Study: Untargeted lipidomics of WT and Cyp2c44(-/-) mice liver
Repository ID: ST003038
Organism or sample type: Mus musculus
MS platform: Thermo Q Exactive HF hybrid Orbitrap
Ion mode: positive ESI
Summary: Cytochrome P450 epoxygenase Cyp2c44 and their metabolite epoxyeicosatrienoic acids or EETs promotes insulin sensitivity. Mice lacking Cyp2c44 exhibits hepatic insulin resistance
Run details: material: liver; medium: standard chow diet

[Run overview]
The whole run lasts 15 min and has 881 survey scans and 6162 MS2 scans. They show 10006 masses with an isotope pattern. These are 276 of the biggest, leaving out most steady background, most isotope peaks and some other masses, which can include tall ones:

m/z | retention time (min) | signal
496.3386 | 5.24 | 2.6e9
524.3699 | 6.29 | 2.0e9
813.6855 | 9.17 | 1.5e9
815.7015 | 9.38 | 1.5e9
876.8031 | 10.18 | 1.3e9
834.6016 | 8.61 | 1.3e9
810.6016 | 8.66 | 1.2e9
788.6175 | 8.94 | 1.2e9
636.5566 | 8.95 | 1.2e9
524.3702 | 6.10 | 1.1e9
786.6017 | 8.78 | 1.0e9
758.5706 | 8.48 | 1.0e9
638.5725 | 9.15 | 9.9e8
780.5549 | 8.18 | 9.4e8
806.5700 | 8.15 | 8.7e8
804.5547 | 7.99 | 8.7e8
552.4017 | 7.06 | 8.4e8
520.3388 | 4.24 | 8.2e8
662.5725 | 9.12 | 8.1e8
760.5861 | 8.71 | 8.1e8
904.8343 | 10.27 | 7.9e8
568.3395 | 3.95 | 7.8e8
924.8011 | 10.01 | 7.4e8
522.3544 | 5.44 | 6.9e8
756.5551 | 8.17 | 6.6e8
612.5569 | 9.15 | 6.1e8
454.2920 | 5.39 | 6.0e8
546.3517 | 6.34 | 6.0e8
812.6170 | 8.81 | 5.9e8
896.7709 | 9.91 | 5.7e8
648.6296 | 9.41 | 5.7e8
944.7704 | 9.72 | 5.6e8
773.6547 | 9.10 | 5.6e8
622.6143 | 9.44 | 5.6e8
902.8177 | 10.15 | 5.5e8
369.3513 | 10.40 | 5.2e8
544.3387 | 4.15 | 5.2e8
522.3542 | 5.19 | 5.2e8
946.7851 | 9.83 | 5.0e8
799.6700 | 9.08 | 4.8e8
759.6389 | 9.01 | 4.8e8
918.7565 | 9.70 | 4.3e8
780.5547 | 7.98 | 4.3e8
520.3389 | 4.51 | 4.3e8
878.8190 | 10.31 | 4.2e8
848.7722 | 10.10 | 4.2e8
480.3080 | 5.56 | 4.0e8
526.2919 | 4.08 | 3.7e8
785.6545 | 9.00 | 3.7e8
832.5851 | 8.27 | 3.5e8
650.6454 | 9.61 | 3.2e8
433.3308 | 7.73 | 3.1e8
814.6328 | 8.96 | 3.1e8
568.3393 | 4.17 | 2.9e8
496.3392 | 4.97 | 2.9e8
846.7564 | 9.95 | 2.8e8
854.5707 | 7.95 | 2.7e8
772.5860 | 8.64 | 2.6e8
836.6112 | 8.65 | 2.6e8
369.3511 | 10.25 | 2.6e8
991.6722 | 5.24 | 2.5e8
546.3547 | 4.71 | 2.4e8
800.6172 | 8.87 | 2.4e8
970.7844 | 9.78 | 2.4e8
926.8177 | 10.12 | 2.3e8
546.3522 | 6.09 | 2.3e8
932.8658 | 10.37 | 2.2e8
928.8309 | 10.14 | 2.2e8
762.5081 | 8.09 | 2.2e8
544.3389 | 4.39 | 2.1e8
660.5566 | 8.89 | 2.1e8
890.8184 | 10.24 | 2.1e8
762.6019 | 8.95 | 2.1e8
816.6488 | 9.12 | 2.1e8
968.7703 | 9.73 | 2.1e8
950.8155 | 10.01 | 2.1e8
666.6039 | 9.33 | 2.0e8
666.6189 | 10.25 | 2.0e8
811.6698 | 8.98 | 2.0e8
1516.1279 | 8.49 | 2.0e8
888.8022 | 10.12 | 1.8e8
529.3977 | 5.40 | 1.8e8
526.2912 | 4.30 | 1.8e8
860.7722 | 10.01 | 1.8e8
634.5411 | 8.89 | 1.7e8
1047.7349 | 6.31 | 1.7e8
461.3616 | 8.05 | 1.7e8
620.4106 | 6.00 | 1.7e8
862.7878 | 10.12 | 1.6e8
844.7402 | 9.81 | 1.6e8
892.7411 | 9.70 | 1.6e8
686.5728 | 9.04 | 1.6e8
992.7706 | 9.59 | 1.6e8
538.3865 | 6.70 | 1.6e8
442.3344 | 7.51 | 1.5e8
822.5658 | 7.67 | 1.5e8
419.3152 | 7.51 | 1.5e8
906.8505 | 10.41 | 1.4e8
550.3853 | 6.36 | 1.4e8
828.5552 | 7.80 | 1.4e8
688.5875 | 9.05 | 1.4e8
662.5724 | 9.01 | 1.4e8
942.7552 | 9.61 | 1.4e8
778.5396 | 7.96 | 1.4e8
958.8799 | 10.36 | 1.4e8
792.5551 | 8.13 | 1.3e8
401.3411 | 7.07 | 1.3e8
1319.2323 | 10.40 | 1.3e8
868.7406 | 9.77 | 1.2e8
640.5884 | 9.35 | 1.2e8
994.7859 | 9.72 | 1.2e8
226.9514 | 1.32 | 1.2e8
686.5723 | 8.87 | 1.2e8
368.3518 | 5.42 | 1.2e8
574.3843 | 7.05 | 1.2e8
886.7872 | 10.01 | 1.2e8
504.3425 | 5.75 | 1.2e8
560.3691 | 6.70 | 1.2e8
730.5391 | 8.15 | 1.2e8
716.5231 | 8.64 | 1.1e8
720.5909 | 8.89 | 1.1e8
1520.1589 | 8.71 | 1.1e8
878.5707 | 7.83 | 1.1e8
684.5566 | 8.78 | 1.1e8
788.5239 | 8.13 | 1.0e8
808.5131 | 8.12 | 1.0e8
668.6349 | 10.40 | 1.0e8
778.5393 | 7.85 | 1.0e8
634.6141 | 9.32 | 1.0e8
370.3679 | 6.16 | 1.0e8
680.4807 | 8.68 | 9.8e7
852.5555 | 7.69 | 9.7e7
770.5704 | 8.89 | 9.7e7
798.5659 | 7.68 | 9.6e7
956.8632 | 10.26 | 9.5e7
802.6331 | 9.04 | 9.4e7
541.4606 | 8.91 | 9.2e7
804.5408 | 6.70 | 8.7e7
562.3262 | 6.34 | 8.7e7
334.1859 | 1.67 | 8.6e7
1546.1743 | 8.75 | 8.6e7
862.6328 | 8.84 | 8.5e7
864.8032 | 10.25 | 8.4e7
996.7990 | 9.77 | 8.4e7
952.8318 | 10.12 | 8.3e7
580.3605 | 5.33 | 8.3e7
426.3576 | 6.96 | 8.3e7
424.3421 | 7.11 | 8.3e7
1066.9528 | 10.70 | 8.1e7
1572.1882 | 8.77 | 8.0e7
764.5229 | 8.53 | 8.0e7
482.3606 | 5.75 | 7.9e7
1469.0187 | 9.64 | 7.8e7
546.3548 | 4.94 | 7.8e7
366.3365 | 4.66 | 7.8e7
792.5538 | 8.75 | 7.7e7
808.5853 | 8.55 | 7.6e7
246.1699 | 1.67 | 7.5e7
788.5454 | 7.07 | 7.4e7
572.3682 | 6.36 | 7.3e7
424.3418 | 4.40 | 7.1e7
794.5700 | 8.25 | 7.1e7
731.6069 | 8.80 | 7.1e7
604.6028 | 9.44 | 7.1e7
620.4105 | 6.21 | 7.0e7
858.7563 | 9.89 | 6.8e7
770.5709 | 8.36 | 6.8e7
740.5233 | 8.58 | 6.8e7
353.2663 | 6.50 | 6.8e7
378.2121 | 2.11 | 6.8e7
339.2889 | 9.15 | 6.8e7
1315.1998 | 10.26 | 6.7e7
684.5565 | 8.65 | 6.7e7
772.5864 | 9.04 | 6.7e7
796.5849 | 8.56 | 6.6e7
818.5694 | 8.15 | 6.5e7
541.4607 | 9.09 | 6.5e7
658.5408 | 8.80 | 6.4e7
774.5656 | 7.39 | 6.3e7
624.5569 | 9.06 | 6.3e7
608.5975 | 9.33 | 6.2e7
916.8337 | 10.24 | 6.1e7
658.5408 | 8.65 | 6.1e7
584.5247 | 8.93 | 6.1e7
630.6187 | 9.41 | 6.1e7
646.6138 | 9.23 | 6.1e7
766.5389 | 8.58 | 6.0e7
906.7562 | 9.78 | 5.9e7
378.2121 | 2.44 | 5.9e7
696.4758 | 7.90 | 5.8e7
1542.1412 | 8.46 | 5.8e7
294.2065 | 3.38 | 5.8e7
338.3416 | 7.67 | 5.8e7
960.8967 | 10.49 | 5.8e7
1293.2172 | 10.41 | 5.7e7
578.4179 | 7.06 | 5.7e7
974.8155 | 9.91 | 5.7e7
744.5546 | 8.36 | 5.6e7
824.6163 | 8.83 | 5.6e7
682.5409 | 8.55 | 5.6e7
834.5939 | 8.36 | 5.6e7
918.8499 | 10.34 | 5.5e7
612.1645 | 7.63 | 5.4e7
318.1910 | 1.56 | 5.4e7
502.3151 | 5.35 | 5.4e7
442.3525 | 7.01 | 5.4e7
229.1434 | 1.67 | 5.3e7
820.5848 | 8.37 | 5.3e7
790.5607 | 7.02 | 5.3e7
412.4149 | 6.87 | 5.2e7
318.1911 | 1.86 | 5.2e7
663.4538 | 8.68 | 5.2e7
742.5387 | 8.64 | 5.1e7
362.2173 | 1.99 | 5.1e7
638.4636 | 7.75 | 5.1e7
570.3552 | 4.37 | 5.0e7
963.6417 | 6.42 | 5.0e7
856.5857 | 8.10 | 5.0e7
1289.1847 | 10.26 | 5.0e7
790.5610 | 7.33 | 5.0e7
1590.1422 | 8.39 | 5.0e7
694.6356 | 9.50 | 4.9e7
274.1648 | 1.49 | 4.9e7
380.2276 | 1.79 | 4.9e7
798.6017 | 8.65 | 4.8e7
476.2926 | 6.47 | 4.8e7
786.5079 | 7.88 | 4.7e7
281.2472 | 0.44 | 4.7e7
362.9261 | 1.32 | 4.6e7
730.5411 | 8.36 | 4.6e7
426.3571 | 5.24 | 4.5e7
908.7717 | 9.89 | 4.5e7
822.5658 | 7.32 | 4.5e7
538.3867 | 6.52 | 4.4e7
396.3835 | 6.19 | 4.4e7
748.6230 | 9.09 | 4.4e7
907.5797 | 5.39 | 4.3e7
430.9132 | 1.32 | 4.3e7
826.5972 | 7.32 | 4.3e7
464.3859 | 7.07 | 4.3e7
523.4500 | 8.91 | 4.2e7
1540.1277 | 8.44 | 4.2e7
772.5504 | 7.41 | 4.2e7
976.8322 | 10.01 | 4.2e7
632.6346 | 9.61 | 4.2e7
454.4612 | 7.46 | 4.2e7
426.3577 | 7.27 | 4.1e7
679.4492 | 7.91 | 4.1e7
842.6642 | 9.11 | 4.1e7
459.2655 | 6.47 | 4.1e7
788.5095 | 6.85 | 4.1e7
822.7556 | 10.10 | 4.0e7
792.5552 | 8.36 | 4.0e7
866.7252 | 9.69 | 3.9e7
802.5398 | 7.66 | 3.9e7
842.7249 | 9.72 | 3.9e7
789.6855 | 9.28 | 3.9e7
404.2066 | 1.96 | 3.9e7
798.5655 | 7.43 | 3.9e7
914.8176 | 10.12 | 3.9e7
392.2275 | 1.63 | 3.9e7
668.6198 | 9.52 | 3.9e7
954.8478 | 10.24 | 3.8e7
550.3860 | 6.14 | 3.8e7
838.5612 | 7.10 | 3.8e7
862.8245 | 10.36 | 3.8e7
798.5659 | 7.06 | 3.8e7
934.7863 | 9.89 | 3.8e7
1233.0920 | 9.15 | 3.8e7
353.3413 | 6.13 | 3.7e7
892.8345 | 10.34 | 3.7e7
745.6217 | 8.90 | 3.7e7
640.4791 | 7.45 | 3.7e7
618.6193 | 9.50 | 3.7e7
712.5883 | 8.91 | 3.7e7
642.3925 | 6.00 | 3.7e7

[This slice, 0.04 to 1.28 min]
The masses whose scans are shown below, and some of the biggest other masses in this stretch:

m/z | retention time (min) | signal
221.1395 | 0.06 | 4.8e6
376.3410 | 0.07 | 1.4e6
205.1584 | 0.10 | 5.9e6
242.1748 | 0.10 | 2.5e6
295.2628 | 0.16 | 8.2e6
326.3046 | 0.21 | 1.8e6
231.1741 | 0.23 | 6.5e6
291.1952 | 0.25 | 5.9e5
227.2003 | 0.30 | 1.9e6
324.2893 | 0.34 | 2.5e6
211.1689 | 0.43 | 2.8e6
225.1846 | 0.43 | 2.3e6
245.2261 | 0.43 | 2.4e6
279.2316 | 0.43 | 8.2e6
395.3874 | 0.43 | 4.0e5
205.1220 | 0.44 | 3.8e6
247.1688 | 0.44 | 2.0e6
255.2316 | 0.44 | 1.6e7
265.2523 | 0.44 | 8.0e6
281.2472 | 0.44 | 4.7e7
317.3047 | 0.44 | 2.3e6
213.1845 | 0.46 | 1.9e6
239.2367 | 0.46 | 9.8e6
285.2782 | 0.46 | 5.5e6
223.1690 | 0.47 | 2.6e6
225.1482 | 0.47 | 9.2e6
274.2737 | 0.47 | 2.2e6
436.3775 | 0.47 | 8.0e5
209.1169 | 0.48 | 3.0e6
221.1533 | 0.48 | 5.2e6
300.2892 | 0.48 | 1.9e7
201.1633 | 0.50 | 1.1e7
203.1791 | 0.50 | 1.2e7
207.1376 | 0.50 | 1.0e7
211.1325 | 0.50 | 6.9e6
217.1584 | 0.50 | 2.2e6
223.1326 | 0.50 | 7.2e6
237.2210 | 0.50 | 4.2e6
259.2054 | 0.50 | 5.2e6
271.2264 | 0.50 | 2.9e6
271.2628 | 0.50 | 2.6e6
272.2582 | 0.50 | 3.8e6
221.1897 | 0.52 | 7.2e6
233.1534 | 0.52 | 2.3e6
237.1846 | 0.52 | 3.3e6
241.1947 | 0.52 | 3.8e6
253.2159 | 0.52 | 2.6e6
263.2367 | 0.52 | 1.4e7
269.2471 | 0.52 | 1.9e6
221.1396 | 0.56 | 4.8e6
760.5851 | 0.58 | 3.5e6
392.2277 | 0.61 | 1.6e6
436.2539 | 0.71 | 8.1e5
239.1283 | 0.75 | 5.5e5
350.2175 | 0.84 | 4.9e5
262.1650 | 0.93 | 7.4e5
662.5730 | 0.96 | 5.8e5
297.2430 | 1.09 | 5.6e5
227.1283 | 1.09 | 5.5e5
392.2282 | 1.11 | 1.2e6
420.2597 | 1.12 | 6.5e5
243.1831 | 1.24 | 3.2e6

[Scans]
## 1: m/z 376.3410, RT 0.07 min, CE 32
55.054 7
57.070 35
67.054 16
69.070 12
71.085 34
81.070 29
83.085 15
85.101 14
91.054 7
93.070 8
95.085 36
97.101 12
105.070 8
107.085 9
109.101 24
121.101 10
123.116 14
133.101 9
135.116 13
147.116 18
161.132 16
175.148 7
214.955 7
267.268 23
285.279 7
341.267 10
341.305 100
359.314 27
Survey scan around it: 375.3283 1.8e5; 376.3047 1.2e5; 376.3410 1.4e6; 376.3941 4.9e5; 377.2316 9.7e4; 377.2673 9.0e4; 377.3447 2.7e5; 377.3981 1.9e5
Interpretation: C21H42O4, [M+NH4]+: MG 18:0 or an isomer (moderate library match).
Annotated peaks:
71.085 = C5H11+
81.070 = C6H9+
83.085 = C6H11+
85.101 = C6H13+
93.070 = C7H9+
95.085 = C7H11+
97.101 = C7H13+
107.085 = C8H11+
109.101 = C8H13+
135.116 = C10H15+
267.268 = C18H35O+
285.279 = C18H37O2+ (loss of C3H9NO2)
341.305 = C21H41O3+ (loss of H2O + NH3)

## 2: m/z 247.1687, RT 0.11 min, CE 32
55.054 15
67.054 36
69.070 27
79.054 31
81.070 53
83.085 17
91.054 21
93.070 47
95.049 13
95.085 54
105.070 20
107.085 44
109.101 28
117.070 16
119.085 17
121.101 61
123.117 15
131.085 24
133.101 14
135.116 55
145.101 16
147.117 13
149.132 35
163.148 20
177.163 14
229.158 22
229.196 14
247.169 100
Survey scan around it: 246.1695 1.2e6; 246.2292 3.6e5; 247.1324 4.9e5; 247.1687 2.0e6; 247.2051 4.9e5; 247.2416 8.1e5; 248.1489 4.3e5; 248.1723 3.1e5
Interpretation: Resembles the [M+H]+ spectrum of FA 18:4 (m/z 277.2162); the precursor differs by -C2H6. 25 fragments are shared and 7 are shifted. Ion C16H23O2+, neutral C16H22O2. Treat the relationship as a lead only.
Annotated peaks:
55.054 = C4H7+ (loss of C12H16O2)
67.054 = C5H7+ (loss of C11H16O2)
69.070 = C5H9+ (loss of C11H14O2)
79.054 = C6H7+ (loss of C10H16O2)
81.070 = C6H9+ (loss of C10H14O2)
83.085 = C6H11+ (loss of C10H12O2)
91.054 = C7H7+ (loss of C9H16O2)
93.070 = C7H9+ (loss of C9H14O2)
95.049 = C6H7O+ (loss of C10H16O)
95.085 = C7H11+ (loss of C9H12O2)
105.070 = C8H9+ (loss of C8H14O2)
107.085 = C8H11+ (loss of C8H12O2)
109.101 = C8H13+ (loss of C8H10O2)
117.070 = C9H9+ (loss of C7H14O2)
119.085 = C9H11+ (loss of C7H12O2)
131.085 = C10H11+ (loss of C6H12O2)
133.101 = C10H13+ (loss of C6H10O2)
135.116 = C10H15+ (loss of C6H8O2)
145.101 = C11H13+ (loss of C5H10O2)
147.117 = C11H15+ (loss of C5H8O2)
149.132 = C11H17+ (loss of C5H6O2)
163.148 = C12H19+ (loss of C4H4O2)
229.158 = C16H21O+ (loss of H2O)
247.169 = precursor

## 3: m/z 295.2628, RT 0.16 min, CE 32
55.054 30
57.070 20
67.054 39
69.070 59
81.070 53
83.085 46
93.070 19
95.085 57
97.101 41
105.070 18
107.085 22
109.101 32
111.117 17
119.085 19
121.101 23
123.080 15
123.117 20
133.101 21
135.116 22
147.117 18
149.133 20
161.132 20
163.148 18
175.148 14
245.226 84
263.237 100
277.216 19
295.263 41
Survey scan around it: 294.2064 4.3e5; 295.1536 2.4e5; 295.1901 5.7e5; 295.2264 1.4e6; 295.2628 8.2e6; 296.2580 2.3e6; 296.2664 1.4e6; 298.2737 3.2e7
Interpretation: The ion is C19H35O2+. Likely class: Fatty Acyls.
Annotated peaks:
55.054 = C4H7+
57.070 = C4H9+
67.054 = C5H7+
69.070 = C5H9+
81.070 = C6H9+
83.085 = C6H11+
93.070 = C7H9+
95.085 = C7H11+
97.101 = C7H13+ (loss of C12H22O2)
105.070 = C8H9+
107.085 = C8H11+ (loss of C11H24O2)
109.101 = C8H13+ (loss of C11H22O2)
111.117 = C8H15+ (loss of C11H20O2)
119.085 = C9H11+
133.101 = C10H13+
135.116 = C10H15+ (loss of C9H20O2)
147.117 = C11H15+
149.133 = C11H17+ (loss of C8H18O2)
161.132 = C12H17+
163.148 = C12H19+ (loss of C7H16O2)
245.226 = C18H29+
263.237 = C18H31O+ (loss of CH4O)
295.263 = precursor

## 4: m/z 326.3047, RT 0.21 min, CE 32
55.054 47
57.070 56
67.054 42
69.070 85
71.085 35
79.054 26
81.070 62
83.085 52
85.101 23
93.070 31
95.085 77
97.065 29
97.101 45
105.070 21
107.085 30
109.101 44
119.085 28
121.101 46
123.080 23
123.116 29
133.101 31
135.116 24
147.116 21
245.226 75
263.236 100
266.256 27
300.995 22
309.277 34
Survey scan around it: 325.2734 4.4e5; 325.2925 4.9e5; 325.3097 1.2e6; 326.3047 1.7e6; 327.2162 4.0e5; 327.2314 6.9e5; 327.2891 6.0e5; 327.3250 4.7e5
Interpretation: The ion is C20H40NO2+.
Annotated peaks:
55.054 = C4H7+
57.070 = C4H9+
67.054 = C5H7+
69.070 = C5H9+
71.085 = C5H11+
79.054 = C6H7+
81.070 = C6H9+
83.085 = C6H11+
85.101 = C6H13+
93.070 = C7H9+
95.085 = C7H11+
97.065 = C6H9O+
97.101 = C7H13+
105.070 = C8H9+
107.085 = C8H11+
109.101 = C8H13+
119.085 = C9H11+
133.101 = C10H13+
135.116 = C10H15+
147.116 = C11H15+
245.226 = C18H29+
263.236 = C18H31O+
309.277 = C20H37O2+ (loss of NH3)

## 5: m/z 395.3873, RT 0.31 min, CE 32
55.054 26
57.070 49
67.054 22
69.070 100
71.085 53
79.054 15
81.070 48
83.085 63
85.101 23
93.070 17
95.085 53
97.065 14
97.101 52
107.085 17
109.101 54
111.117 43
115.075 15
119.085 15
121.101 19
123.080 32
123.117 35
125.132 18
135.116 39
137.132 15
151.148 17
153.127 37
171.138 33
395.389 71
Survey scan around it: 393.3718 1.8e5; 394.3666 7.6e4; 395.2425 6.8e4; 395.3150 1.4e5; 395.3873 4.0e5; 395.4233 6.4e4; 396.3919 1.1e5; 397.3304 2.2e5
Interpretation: The ion is C26H51O2+.
Annotated peaks:
55.054 = C4H7+
57.070 = C4H9+
67.054 = C5H7+
69.070 = C5H9+
71.085 = C5H11+
79.054 = C6H7+
81.070 = C6H9+
83.085 = C6H11+
85.101 = C6H13+
93.070 = C7H9+
95.085 = C7H11+
97.065 = C6H9O+
97.101 = C7H13+
107.085 = C8H11+
109.101 = C8H13+
111.117 = C8H15+
115.075 = C6H11O2+
119.085 = C9H11+
125.132 = C9H17+
135.116 = C10H15+
137.132 = C10H17+
151.148 = C11H19+
153.127 = C10H17O+
171.138 = C10H19O2+
395.389 = precursor

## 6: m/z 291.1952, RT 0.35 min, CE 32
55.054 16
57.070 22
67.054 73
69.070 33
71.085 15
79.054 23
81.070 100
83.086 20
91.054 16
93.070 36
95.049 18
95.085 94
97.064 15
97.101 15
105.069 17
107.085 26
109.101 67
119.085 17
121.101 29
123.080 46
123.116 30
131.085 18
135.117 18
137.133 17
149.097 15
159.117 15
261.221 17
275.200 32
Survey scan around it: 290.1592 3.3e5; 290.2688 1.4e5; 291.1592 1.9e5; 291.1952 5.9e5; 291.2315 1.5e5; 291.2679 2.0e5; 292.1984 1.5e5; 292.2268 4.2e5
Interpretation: The ion is C18H27O3+.
Annotated peaks:
55.054 = C4H7+
57.070 = C4H9+
67.054 = C5H7+
69.070 = C5H9+
71.085 = C5H11+
79.054 = C6H7+
81.070 = C6H9+
83.086 = C6H11+
91.054 = C7H7+
93.070 = C7H9+ (loss of C11H18O3)
95.049 = C6H7O+ (loss of C12H20O2)
95.085 = C7H11+ (loss of C11H16O3)
97.064 = C6H9O+ (loss of C12H18O2)
97.101 = C7H13+ (loss of C11H14O3)
105.069 = C8H9+ (loss of C10H18O3)
107.085 = C8H11+ (loss of C10H16O3)
109.101 = C8H13+ (loss of C10H14O3)
119.085 = C9H11+ (loss of C9H16O3)
131.085 = C10H11+ (loss of C8H16O3)
135.117 = C10H15+ (loss of C8H12O3)
137.133 = C10H17+ (loss of C8H10O3)
149.097 = C10H13O+ (loss of C8H14O2)
159.117 = C12H15+ (loss of C6H12O3)

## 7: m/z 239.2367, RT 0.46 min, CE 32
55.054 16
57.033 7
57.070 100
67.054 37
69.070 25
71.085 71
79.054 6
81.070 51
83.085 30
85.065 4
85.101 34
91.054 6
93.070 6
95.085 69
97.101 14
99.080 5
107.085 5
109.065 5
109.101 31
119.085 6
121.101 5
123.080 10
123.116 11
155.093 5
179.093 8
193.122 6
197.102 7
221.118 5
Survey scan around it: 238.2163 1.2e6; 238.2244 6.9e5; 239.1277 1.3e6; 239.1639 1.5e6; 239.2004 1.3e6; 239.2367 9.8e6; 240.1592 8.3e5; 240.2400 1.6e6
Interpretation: The ion is C16H31O+. Likely class: Fatty Acyls.
Annotated peaks:
55.054 = C4H7+ (loss of C12H24O)
57.033 = C3H5O+ (loss of C13H26)
57.070 = C4H9+ (loss of C12H22O)
67.054 = C5H7+ (loss of C11H24O)
69.070 = C5H9+ (loss of C11H22O)
71.085 = C5H11+ (loss of C11H20O)
79.054 = C6H7+
81.070 = C6H9+ (loss of C10H22O)
83.085 = C6H11+ (loss of C10H20O)
85.065 = C5H9O+ (loss of C11H22)
85.101 = C6H13+ (loss of C10H18O)
93.070 = C7H9+
95.085 = C7H11+ (loss of C9H20O)
97.101 = C7H13+ (loss of C9H18O)
99.080 = C6H11O+ (loss of C10H20)
107.085 = C8H11+
109.101 = C8H13+ (loss of C8H18O)

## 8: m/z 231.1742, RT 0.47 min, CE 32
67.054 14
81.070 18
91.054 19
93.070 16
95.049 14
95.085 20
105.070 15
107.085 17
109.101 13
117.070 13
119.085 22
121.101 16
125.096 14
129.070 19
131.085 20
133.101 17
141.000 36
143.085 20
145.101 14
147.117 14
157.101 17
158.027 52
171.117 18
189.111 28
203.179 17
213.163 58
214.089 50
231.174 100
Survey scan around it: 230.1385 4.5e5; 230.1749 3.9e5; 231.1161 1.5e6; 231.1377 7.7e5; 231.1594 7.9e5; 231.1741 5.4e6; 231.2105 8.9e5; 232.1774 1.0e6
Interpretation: The ion is C16H23O+.
Annotated peaks:
67.054 = C5H7+ (loss of C11H16O)
81.070 = C6H9+ (loss of C10H14O)
91.054 = C7H7+ (loss of C9H16O)
93.070 = C7H9+ (loss of C9H14O)
95.049 = C6H7O+ (loss of C10H16)
95.085 = C7H11+ (loss of C9H12O)
105.070 = C8H9+ (loss of C8H14O)
107.085 = C8H11+ (loss of C8H12O)
109.101 = C8H13+ (loss of C8H10O)
117.070 = C9H9+ (loss of C7H14O)
119.085 = C9H11+ (loss of C7H12O)
125.096 = C8H13O+ (loss of C8H10)
129.070 = C10H9+ (loss of C6H14O)
131.085 = C10H11+ (loss of C6H12O)
133.101 = C10H13+ (loss of C6H10O)
143.085 = C11H11+ (loss of C5H12O)
145.101 = C11H13+ (loss of C5H10O)
147.117 = C11H15+ (loss of C5H8O)
157.101 = C12H13+ (loss of C4H10O)
171.117 = C13H15+ (loss of C3H8O)
203.179 = C15H23+ (loss of CO)
213.163 = C16H21+ (loss of H2O)
231.174 = precursor

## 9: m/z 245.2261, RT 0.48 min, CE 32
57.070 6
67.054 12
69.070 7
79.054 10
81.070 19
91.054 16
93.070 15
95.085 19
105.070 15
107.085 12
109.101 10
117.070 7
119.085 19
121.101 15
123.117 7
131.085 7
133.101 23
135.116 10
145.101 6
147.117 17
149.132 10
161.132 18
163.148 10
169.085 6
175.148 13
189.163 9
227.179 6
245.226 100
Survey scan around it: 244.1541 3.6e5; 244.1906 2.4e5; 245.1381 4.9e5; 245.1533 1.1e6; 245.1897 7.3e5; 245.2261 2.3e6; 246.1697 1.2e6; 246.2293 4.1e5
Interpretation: The ion is C18H29+.
Annotated peaks:
57.070 = C4H9+ (loss of C14H20)
67.054 = C5H7+ (loss of C13H22)
69.070 = C5H9+ (loss of C13H20)
79.054 = C6H7+ (loss of C12H22)
81.070 = C6H9+ (loss of C12H20)
91.054 = C7H7+ (loss of C11H22)
93.070 = C7H9+ (loss of C11H20)
95.085 = C7H11+ (loss of C11H18)
105.070 = C8H9+ (loss of C10H20)
107.085 = C8H11+ (loss of C10H18)
109.101 = C8H13+ (loss of C10H16)
117.070 = C9H9+ (loss of C9H20)
119.085 = C9H11+ (loss of C9H18)
131.085 = C10H11+ (loss of C8H18)
133.101 = C10H13+ (loss of C8H16)
135.116 = C10H15+ (loss of C8H14)
145.101 = C11H13+ (loss of C7H16)
147.117 = C11H15+ (loss of C7H14)
149.132 = C11H17+ (loss of C7H12)
161.132 = C12H17+ (loss of C6H12)
163.148 = C12H19+ (loss of C6H10)
175.148 = C13H19+ (loss of C5H10)
189.163 = C14H21+ (loss of C4H8)
245.226 = precursor

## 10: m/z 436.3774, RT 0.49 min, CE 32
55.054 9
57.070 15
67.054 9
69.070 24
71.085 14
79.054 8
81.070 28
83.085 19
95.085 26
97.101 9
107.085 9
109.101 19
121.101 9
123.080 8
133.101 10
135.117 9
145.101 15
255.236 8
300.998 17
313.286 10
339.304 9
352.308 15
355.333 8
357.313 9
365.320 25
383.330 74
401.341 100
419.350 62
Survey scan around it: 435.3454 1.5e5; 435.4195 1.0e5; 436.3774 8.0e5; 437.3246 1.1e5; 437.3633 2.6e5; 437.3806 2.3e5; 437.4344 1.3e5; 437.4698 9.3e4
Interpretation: Ion C27H50NO3+, likely [M+NH4]+ of C27H46O3; structure open.
Annotated peaks:
55.054 = C4H7+
57.070 = C4H9+
67.054 = C5H7+
69.070 = C5H9+
71.085 = C5H11+
79.054 = C6H7+
81.070 = C6H9+
83.085 = C6H11+
95.085 = C7H11+
97.101 = C7H13+
107.085 = C8H11+
109.101 = C8H13+
133.101 = C10H13+
135.117 = C10H15+
145.101 = C11H13+
339.304 = C25H39+
355.333 = C26H43+
357.313 = C25H41O+
365.320 = C27H41+
383.330 = C27H43O+ (loss of 2 H2O + NH3)
401.341 = C27H45O2+ (loss of H2O + NH3)
419.350 = C27H47O3+ (loss of NH3)

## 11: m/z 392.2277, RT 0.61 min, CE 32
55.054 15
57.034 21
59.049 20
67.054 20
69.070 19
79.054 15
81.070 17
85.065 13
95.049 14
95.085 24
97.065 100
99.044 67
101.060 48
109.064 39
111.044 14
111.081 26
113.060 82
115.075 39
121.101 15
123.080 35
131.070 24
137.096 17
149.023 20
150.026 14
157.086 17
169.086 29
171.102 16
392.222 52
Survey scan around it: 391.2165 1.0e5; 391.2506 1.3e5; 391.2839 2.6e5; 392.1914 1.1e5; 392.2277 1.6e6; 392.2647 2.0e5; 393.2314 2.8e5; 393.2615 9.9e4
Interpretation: Ranked ion formulas (unconfirmed): C18H34NO8+ 0.89. Top candidate: [M+NH4]+ of C18H30O8. Under C18H34NO8+: peaks explained: 171.102 C9H15O3+, 169.086 C9H13O3+, 157.086 C8H13O3+, 149.023 C8H5O3+, 137.096 C9H13O+, 131.070 C6H11O3+, 115.075 C6H11O2+, 113.060 C6H9O2+, 111.081 C7H11O+, 111.044 C6H7O2+, 109.064 C7H9O+, 101.060 C5H9O2+, 99.044 C5H7O2+, 97.065 C6H9O+, 95.085 C7H11+, 95.049 C6H7O+, 85.065 C5H9O+, 81.070 C6H9+, 79.054 C6H7+, 69.070 C5H9+, 67.054 C5H7+, 59.049 C3H7O+, 57.034 C3H5O+, 55.054 C4H7+. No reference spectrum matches.

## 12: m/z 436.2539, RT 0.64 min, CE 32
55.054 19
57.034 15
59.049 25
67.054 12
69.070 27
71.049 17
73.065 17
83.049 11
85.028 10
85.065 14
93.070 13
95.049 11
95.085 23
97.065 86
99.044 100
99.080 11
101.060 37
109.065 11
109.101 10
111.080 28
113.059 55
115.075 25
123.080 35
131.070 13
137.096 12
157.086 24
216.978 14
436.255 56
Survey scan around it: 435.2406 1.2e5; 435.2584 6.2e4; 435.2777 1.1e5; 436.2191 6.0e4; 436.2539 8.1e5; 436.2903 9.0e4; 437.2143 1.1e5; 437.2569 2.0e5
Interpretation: Ion C20H38NO9+, likely [M+NH4]+ of C20H34O9; structure open.
Annotated peaks:
55.054 = C4H7+
57.034 = C3H5O+
59.049 = C3H7O+
67.054 = C5H7+
69.070 = C5H9+
71.049 = C4H7O+
73.065 = C4H9O+
83.049 = C5H7O+
85.028 = C4H5O2+
85.065 = C5H9O+
93.070 = C7H9+
95.049 = C6H7O+
95.085 = C7H11+
97.065 = C6H9O+
99.044 = C5H7O2+
99.080 = C6H11O+
101.060 = C5H9O2+
109.065 = C7H9O+
109.101 = C8H13+
111.080 = C7H11O+
113.059 = C6H9O2+
115.075 = C6H11O2+
131.070 = C6H11O3+
137.096 = C9H13O+
157.086 = C8H13O3+
436.255 = precursor

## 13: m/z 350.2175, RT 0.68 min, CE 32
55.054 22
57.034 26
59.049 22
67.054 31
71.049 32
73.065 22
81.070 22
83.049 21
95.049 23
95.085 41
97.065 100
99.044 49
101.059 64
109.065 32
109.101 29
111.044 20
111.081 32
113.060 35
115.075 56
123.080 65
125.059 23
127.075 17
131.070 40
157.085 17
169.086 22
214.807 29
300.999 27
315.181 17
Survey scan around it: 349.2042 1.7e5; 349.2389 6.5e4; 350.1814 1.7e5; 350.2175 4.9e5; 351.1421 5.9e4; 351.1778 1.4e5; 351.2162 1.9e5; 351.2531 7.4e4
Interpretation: Ion C16H32NO7+, likely [M+NH4]+ of C16H28O7; structure open.
Annotated peaks:
55.054 = C4H7+
57.034 = C3H5O+
59.049 = C3H7O+
67.054 = C5H7+
71.049 = C4H7O+
73.065 = C4H9O+
81.070 = C6H9+
83.049 = C5H7O+
95.049 = C6H7O+
95.085 = C7H11+
97.065 = C6H9O+
99.044 = C5H7O2+
101.059 = C5H9O2+
109.065 = C7H9O+
109.101 = C8H13+
111.044 = C6H7O2+
111.081 = C7H11O+
113.060 = C6H9O2+
115.075 = C6H11O2+
125.059 = C7H9O2+
127.075 = C7H11O2+
131.070 = C6H11O3+
157.085 = C8H13O3+ (loss of C8H19NO4)
169.086 = C9H13O3+
315.181 = C16H27O6+ (loss of H2O + NH3)

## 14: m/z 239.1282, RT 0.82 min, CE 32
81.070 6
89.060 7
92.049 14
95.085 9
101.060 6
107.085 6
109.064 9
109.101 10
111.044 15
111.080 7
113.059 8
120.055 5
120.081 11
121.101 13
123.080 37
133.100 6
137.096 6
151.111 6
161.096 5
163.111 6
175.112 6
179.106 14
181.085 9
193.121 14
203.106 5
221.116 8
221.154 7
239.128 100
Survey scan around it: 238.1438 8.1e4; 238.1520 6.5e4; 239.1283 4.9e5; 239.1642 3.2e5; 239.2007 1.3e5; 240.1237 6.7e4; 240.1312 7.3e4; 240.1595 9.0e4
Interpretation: Mass differences fit CH2O2 to 193.121, C2H4O2 to 179.106. Ranked ion formulas (unconfirmed): C13H19O4+ 0.93. Top candidate: [M+H]+ of C13H18O4. Under C13H19O4+: fragment formulas: 221.116 C13H17O3+, 203.106 C13H15O2+, 193.121 C12H17O2+, 181.085 C10H13O3+, 179.106 C11H15O2+, 175.112 C12H15O+, 163.111 C11H15O+, 161.096 C11H13O+, 151.111 C10H15O+, 137.096 C9H13O+, 133.100 C10H13+, 113.059 C6H9O2+, 111.080 C7H11O+, 111.044 C6H7O2+, 109.101 C8H13+, 109.064 C7H9O+, 107.085 C8H11+, 101.060 C5H9O2+, 95.085 C7H11+, 89.060 C4H9O2+, 81.070 C6H9+. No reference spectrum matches. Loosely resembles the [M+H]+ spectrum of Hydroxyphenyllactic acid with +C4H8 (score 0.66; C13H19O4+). The spectrum may be mixed.

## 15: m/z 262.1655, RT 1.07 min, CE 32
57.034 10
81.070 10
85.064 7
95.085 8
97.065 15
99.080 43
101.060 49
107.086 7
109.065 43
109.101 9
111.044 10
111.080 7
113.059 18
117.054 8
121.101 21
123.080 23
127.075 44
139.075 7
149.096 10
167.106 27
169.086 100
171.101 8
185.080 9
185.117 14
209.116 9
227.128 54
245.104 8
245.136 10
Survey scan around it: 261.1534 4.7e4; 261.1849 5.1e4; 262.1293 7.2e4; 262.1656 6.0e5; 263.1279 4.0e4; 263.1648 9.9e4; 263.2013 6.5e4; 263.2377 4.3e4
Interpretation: The ion is C12H24NO5+.
Annotated peaks:
57.034 = C3H5O+
81.070 = C6H9+ (loss of C6H15NO5)
85.064 = C5H9O+ (loss of C7H15NO4)
95.085 = C7H11+ (loss of C5H13NO5)
97.065 = C6H9O+ (loss of C6H15NO4)
99.080 = C6H11O+ (loss of C6H13NO4)
101.060 = C5H9O2+ (loss of C7H15NO3)
107.086 = C8H11+
109.065 = C7H9O+
109.101 = C8H13+ (loss of C4H11NO5)
111.044 = C6H7O2+
111.080 = C7H11O+ (loss of C5H13NO4)
113.059 = C6H9O2+ (loss of C6H15NO3)
117.054 = C5H9O3+ (loss of C7H15NO2)
127.075 = C7H11O2+ (loss of C5H13NO3)
139.075 = C8H11O2+
149.096 = C10H13O+
167.106 = C10H15O2+
169.086 = C9H13O3+
171.101 = C9H15O3+ (loss of C3H9NO2)
185.080 = C9H13O4+
185.117 = C10H17O3+ (loss of C2H7NO2)
209.116 = C12H17O3+ (loss of 2 H2O + NH3)
227.128 = C12H19O4+ (loss of H2O + NH3)
245.136 = C12H21O5+ (loss of NH3)

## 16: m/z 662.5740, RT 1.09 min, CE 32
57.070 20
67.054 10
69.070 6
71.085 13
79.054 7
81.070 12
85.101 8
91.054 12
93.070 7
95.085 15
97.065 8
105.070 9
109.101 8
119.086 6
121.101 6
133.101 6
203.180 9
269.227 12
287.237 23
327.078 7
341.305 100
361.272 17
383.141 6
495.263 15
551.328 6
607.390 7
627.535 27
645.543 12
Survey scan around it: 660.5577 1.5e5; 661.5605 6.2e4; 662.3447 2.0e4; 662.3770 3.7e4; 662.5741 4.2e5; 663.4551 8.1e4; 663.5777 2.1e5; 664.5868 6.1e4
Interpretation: DG 18:0_20:4, C41H72O5, [M+NH4]+; diacylglycerol by its class-specific fragments.
Annotated peaks:
57.070 = C4H9+
67.054 = C5H7+
69.070 = C5H9+
71.085 = C5H11+
79.054 = C6H7+
81.070 = C6H9+
85.101 = C6H13+
91.054 = C7H7+
93.070 = C7H9+
95.085 = C7H11+
97.065 = C6H9O+
105.070 = C8H9+
109.101 = C8H13+
119.086 = C9H11+
133.101 = C10H13+
203.180 = C15H23+
269.227 = C20H29+
287.237 = C20H31O+
341.305 = C21H41O3+
361.272 = C23H37O3+
627.535 = C41H71O4+ (loss of H2O + NH3)
645.543 = C41H73O5+ (loss of NH3)

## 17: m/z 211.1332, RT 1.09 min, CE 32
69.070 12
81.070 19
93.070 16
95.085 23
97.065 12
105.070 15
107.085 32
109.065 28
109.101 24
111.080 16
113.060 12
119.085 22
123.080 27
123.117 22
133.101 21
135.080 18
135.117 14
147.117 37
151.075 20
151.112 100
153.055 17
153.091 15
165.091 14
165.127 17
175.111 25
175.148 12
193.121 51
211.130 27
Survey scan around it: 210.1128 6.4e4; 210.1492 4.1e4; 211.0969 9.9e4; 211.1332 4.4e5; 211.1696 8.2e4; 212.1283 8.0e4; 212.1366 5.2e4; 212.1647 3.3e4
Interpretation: The ion is C12H19O3+.
Annotated peaks:
69.070 = C5H9+ (loss of C7H10O3)
81.070 = C6H9+ (loss of C6H10O3)
93.070 = C7H9+ (loss of C5H10O3)
95.085 = C7H11+ (loss of C5H8O3)
97.065 = C6H9O+ (loss of C6H10O2)
105.070 = C8H9+ (loss of C4H10O3)
107.085 = C8H11+ (loss of C4H8O3)
109.065 = C7H9O+ (loss of C5H10O2)
109.101 = C8H13+ (loss of C4H6O3)
111.080 = C7H11O+ (loss of C5H8O2)
113.060 = C6H9O2+ (loss of C6H10O)
119.085 = C9H11+ (loss of C3H8O3)
133.101 = C10H13+ (loss of C2H6O3)
135.080 = C9H11O+ (loss of C3H8O2)
135.117 = C10H15+ (loss of C2H4O3)
147.117 = C11H15+ (loss of CH2O2 + H2O)
151.075 = C9H11O2+ (loss of C3H8O)
151.112 = C10H15O+ (loss of C2H4O2)
153.055 = C8H9O3+ (loss of C4H10)
153.091 = C9H13O2+ (loss of C3H6O)
165.091 = C10H13O2+ (loss of C2H6O)
165.127 = C11H17O+ (loss of CH2O2)
175.111 = C12H15O+ (loss of 2 H2O)
193.121 = C12H17O2+ (loss of H2O)
211.130 = precursor

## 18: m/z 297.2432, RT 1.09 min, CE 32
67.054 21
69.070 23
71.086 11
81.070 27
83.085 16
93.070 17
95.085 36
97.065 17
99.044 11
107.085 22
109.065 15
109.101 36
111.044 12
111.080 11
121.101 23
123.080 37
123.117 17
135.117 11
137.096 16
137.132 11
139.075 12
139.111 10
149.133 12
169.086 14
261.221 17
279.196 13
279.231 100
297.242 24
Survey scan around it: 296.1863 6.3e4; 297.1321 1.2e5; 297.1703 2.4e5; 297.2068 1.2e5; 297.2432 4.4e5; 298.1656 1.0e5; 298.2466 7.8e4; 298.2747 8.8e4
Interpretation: The ion is C18H33O3+.
Annotated peaks:
67.054 = C5H7+
69.070 = C5H9+
71.086 = C5H11+
81.070 = C6H9+
83.085 = C6H11+
93.070 = C7H9+
95.085 = C7H11+
97.065 = C6H9O+
99.044 = C5H7O2+ (loss of C13H26O)
107.085 = C8H11+ (loss of C10H22O3)
109.065 = C7H9O+ (loss of C11H24O2)
109.101 = C8H13+ (loss of C10H20O3)
111.044 = C6H7O2+ (loss of C12H26O)
111.080 = C7H11O+ (loss of C11H22O2)
135.117 = C10H15+ (loss of C8H18O3)
137.096 = C9H13O+ (loss of C9H20O2)
137.132 = C10H17+ (loss of C8H16O3)
139.075 = C8H11O2+ (loss of C10H22O)
139.111 = C9H15O+ (loss of C9H18O2)
149.133 = C11H17+ (loss of C7H16O3)
169.086 = C9H13O3+ (loss of C9H20)
261.221 = C18H29O+ (loss of 2 H2O)
279.231 = C18H31O2+ (loss of H2O)
297.242 = precursor

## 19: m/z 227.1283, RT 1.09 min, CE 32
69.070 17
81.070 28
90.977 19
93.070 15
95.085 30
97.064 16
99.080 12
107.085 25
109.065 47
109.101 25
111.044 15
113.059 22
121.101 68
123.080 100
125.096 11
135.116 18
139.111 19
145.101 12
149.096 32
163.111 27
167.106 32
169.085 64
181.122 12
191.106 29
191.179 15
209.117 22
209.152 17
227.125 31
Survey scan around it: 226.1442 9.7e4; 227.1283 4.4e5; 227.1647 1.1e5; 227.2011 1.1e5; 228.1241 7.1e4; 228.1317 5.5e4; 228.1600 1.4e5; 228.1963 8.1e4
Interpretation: The ion is C12H19O4+.
Annotated peaks:
69.070 = C5H9+ (loss of C7H10O4)
81.070 = C6H9+ (loss of C6H10O4)
93.070 = C7H9+ (loss of C5H10O4)
95.085 = C7H11+ (loss of C5H8O4)
97.064 = C6H9O+ (loss of C6H10O3)
99.080 = C6H11O+ (loss of C6H8O3)
107.085 = C8H11+ (loss of C4H8O4)
109.065 = C7H9O+ (loss of C5H10O3)
109.101 = C8H13+ (loss of C4H6O4)
111.044 = C6H7O2+ (loss of C6H12O2)
113.059 = C6H9O2+ (loss of C6H10O2)
125.096 = C8H13O+ (loss of C4H6O3)
135.116 = C10H15+ (loss of C2H4O4)
139.111 = C9H15O+ (loss of C3H4O3)
145.101 = C11H13+
149.096 = C10H13O+ (loss of C2H6O3)
163.111 = C11H15O+ (loss of CH2O2 + H2O)
167.106 = C10H15O2+ (loss of C2H4O2)
169.085 = C9H13O3+ (loss of C3H6O)
181.122 = C11H17O2+ (loss of CH2O2)
191.106 = C12H15O2+ (loss of 2 H2O)
209.117 = C12H17O3+ (loss of H2O)
227.125 = precursor

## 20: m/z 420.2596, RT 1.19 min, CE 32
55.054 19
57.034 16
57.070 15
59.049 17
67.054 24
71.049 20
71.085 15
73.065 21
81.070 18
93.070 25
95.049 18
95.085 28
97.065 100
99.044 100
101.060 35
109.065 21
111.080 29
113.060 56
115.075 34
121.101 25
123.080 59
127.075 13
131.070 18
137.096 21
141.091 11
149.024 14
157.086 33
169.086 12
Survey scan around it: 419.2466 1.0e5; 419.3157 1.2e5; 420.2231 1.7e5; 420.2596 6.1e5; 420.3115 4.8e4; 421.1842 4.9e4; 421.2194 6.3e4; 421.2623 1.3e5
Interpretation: Ion C20H38NO8+, likely [M+NH4]+ of C20H34O8; structure open.
Annotated peaks:
55.054 = C4H7+
57.034 = C3H5O+
57.070 = C4H9+
59.049 = C3H7O+
67.054 = C5H7+
71.049 = C4H7O+
71.085 = C5H11+
73.065 = C4H9O+
81.070 = C6H9+
93.070 = C7H9+
95.049 = C6H7O+
95.085 = C7H11+
97.065 = C6H9O+
99.044 = C5H7O2+
101.060 = C5H9O2+
109.065 = C7H9O+
111.080 = C7H11O+
113.060 = C6H9O2+
115.075 = C6H11O2+
127.075 = C7H11O2+
131.070 = C6H11O3+
137.096 = C9H13O+
141.091 = C8H13O2+
149.024 = C8H5O3+
157.086 = C8H13O3+
169.086 = C9H13O3+

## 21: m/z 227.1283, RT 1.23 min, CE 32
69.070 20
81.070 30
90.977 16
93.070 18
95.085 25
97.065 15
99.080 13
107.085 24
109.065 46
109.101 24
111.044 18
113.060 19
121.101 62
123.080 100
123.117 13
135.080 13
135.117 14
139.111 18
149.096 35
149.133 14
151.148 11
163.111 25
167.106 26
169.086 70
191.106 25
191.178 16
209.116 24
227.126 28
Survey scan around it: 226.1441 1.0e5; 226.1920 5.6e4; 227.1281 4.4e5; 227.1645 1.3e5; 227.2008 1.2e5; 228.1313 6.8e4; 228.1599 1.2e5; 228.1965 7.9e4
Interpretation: The ion is C12H19O4+.
Annotated peaks:
69.070 = C5H9+ (loss of C7H10O4)
81.070 = C6H9+ (loss of C6H10O4)
93.070 = C7H9+ (loss of C5H10O4)
95.085 = C7H11+ (loss of C5H8O4)
97.065 = C6H9O+ (loss of C6H10O3)
99.080 = C6H11O+ (loss of C6H8O3)
107.085 = C8H11+ (loss of C4H8O4)
109.065 = C7H9O+ (loss of C5H10O3)
109.101 = C8H13+ (loss of C4H6O4)
111.044 = C6H7O2+ (loss of C6H12O2)
113.060 = C6H9O2+ (loss of C6H10O2)
135.080 = C9H11O+ (loss of C3H8O3)
135.117 = C10H15+ (loss of C2H4O4)
139.111 = C9H15O+ (loss of C3H4O3)
149.096 = C10H13O+ (loss of C2H6O3)
149.133 = C11H17+ (loss of CH2O4)
163.111 = C11H15O+ (loss of CH2O2 + H2O)
167.106 = C10H15O2+ (loss of C2H4O2)
169.086 = C9H13O3+ (loss of C3H6O)
191.106 = C12H15O2+ (loss of 2 H2O)
209.116 = C12H17O3+ (loss of H2O)
227.126 = precursor

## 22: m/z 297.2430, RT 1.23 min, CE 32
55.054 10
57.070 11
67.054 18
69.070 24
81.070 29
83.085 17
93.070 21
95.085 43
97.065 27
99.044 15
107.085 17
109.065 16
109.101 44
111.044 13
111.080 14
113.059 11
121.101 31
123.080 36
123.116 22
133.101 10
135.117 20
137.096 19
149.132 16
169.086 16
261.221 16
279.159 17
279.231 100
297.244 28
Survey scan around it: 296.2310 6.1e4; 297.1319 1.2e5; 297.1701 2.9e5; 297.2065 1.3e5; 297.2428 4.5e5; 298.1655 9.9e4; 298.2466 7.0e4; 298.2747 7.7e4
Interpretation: The ion is C18H33O3+.
Annotated peaks:
55.054 = C4H7+
57.070 = C4H9+
67.054 = C5H7+
69.070 = C5H9+
81.070 = C6H9+
83.085 = C6H11+
93.070 = C7H9+
95.085 = C7H11+
97.065 = C6H9O+
99.044 = C5H7O2+ (loss of C13H26O)
107.085 = C8H11+ (loss of C10H22O3)
109.065 = C7H9O+ (loss of C11H24O2)
109.101 = C8H13+ (loss of C10H20O3)
111.044 = C6H7O2+ (loss of C12H26O)
111.080 = C7H11O+ (loss of C11H22O2)
113.059 = C6H9O2+ (loss of C12H24O)
133.101 = C10H13+
135.117 = C10H15+ (loss of C8H18O3)
137.096 = C9H13O+ (loss of C9H20O2)
149.132 = C11H17+ (loss of C7H16O3)
169.086 = C9H13O3+ (loss of C9H20)
261.221 = C18H29O+ (loss of 2 H2O)
279.231 = C18H31O2+ (loss of H2O)
297.244 = precursor

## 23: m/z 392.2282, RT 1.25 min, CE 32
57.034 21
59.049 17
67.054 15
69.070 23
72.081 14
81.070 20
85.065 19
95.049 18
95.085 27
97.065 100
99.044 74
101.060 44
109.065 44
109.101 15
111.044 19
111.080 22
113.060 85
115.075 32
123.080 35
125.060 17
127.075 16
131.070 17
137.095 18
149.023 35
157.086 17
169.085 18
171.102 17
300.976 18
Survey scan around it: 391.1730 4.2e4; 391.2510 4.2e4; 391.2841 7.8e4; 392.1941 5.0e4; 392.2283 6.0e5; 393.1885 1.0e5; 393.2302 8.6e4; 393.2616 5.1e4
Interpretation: Ion C18H34NO8+, likely [M+NH4]+ of C18H30O8; structure open.
Annotated peaks:
57.034 = C3H5O+
59.049 = C3H7O+
67.054 = C5H7+
69.070 = C5H9+
81.070 = C6H9+
85.065 = C5H9O+
95.049 = C6H7O+
95.085 = C7H11+
97.065 = C6H9O+
99.044 = C5H7O2+
101.060 = C5H9O2+
109.065 = C7H9O+
109.101 = C8H13+
111.044 = C6H7O2+
111.080 = C7H11O+
113.060 = C6H9O2+
115.075 = C6H11O2+
125.060 = C7H9O2+
127.075 = C7H11O2+
131.070 = C6H11O3+
137.095 = C9H13O+
149.023 = C8H5O3+
157.086 = C8H13O3+
169.085 = C9H13O3+
171.102 = C9H15O3+

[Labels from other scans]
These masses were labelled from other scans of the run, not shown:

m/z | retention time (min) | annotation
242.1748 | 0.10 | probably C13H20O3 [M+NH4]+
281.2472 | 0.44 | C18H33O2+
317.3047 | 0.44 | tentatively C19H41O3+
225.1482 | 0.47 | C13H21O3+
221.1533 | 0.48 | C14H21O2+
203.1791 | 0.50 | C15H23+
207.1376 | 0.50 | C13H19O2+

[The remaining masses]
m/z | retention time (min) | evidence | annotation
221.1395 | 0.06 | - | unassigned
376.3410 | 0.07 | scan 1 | tentatively MG 18:0 or an isomer, C21H42O4 [M+NH4]+
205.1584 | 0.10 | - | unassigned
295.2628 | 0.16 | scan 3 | C19H35O2+
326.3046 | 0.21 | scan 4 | C20H40NO2+
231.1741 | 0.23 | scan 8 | C16H23O+
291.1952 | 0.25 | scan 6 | C18H27O3+
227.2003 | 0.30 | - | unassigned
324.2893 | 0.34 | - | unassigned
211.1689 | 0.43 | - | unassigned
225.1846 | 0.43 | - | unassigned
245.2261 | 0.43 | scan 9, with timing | probably [M+H-2H2O]+ of the molecule that gives 281.2472 (C18H32O2)
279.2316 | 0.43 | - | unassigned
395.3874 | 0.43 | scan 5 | C26H51O2+
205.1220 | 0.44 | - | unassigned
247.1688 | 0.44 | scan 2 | probably C16H22O2 [M+H]+
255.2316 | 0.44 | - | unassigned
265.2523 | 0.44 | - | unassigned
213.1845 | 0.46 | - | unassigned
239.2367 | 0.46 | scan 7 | C16H31O+
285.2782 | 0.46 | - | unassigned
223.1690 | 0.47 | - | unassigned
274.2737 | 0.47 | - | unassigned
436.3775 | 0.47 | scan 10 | probably C27H46O3 [M+NH4]+
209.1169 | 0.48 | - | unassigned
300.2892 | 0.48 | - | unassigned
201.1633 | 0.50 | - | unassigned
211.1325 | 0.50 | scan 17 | C12H19O3+
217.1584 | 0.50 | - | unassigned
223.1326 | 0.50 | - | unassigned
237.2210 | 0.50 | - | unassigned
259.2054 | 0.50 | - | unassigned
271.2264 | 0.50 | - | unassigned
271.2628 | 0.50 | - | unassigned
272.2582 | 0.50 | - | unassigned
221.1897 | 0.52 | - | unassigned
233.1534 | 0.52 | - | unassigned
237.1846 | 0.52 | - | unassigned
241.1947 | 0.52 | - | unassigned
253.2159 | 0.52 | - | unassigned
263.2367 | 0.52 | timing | probably [M+H-H2O]+ of the molecule that gives 281.2472 (C18H32O2)
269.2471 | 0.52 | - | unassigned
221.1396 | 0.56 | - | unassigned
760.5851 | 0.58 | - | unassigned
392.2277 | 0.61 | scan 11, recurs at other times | unassigned (perhaps background, or a peak's tail)
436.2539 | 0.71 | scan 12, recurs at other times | probably C20H34O9 [M+NH4]+ (perhaps background, or a peak's tail)
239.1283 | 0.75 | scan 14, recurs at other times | unassigned (perhaps background, or a peak's tail)
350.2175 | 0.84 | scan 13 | probably C16H28O7 [M+NH4]+
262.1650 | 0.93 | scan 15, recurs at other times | C12H24NO5+ (perhaps background, or a peak's tail)
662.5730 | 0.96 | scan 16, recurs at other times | DG 18:0_20:4, C41H72O5 [M+NH4]+ (perhaps background, or a peak's tail)
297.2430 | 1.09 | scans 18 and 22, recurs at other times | C18H33O3+ (perhaps background, or a peak's tail)
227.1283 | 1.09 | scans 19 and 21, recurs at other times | C12H19O4+ (perhaps background, or a peak's tail)
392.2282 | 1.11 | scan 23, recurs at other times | probably C18H30O8 [M+NH4]+ (perhaps background, or a peak's tail)
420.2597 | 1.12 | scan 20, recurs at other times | probably C20H34O8 [M+NH4]+ (perhaps background, or a peak's tail)
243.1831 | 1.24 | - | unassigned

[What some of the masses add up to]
- At 0.44 min, 3 masses probably come from one molecule, C18H32O2: 281.2472 [M+H]+, 263.2367 [M+H-H2O]+ and 245.2261 [M+H-2H2O]+.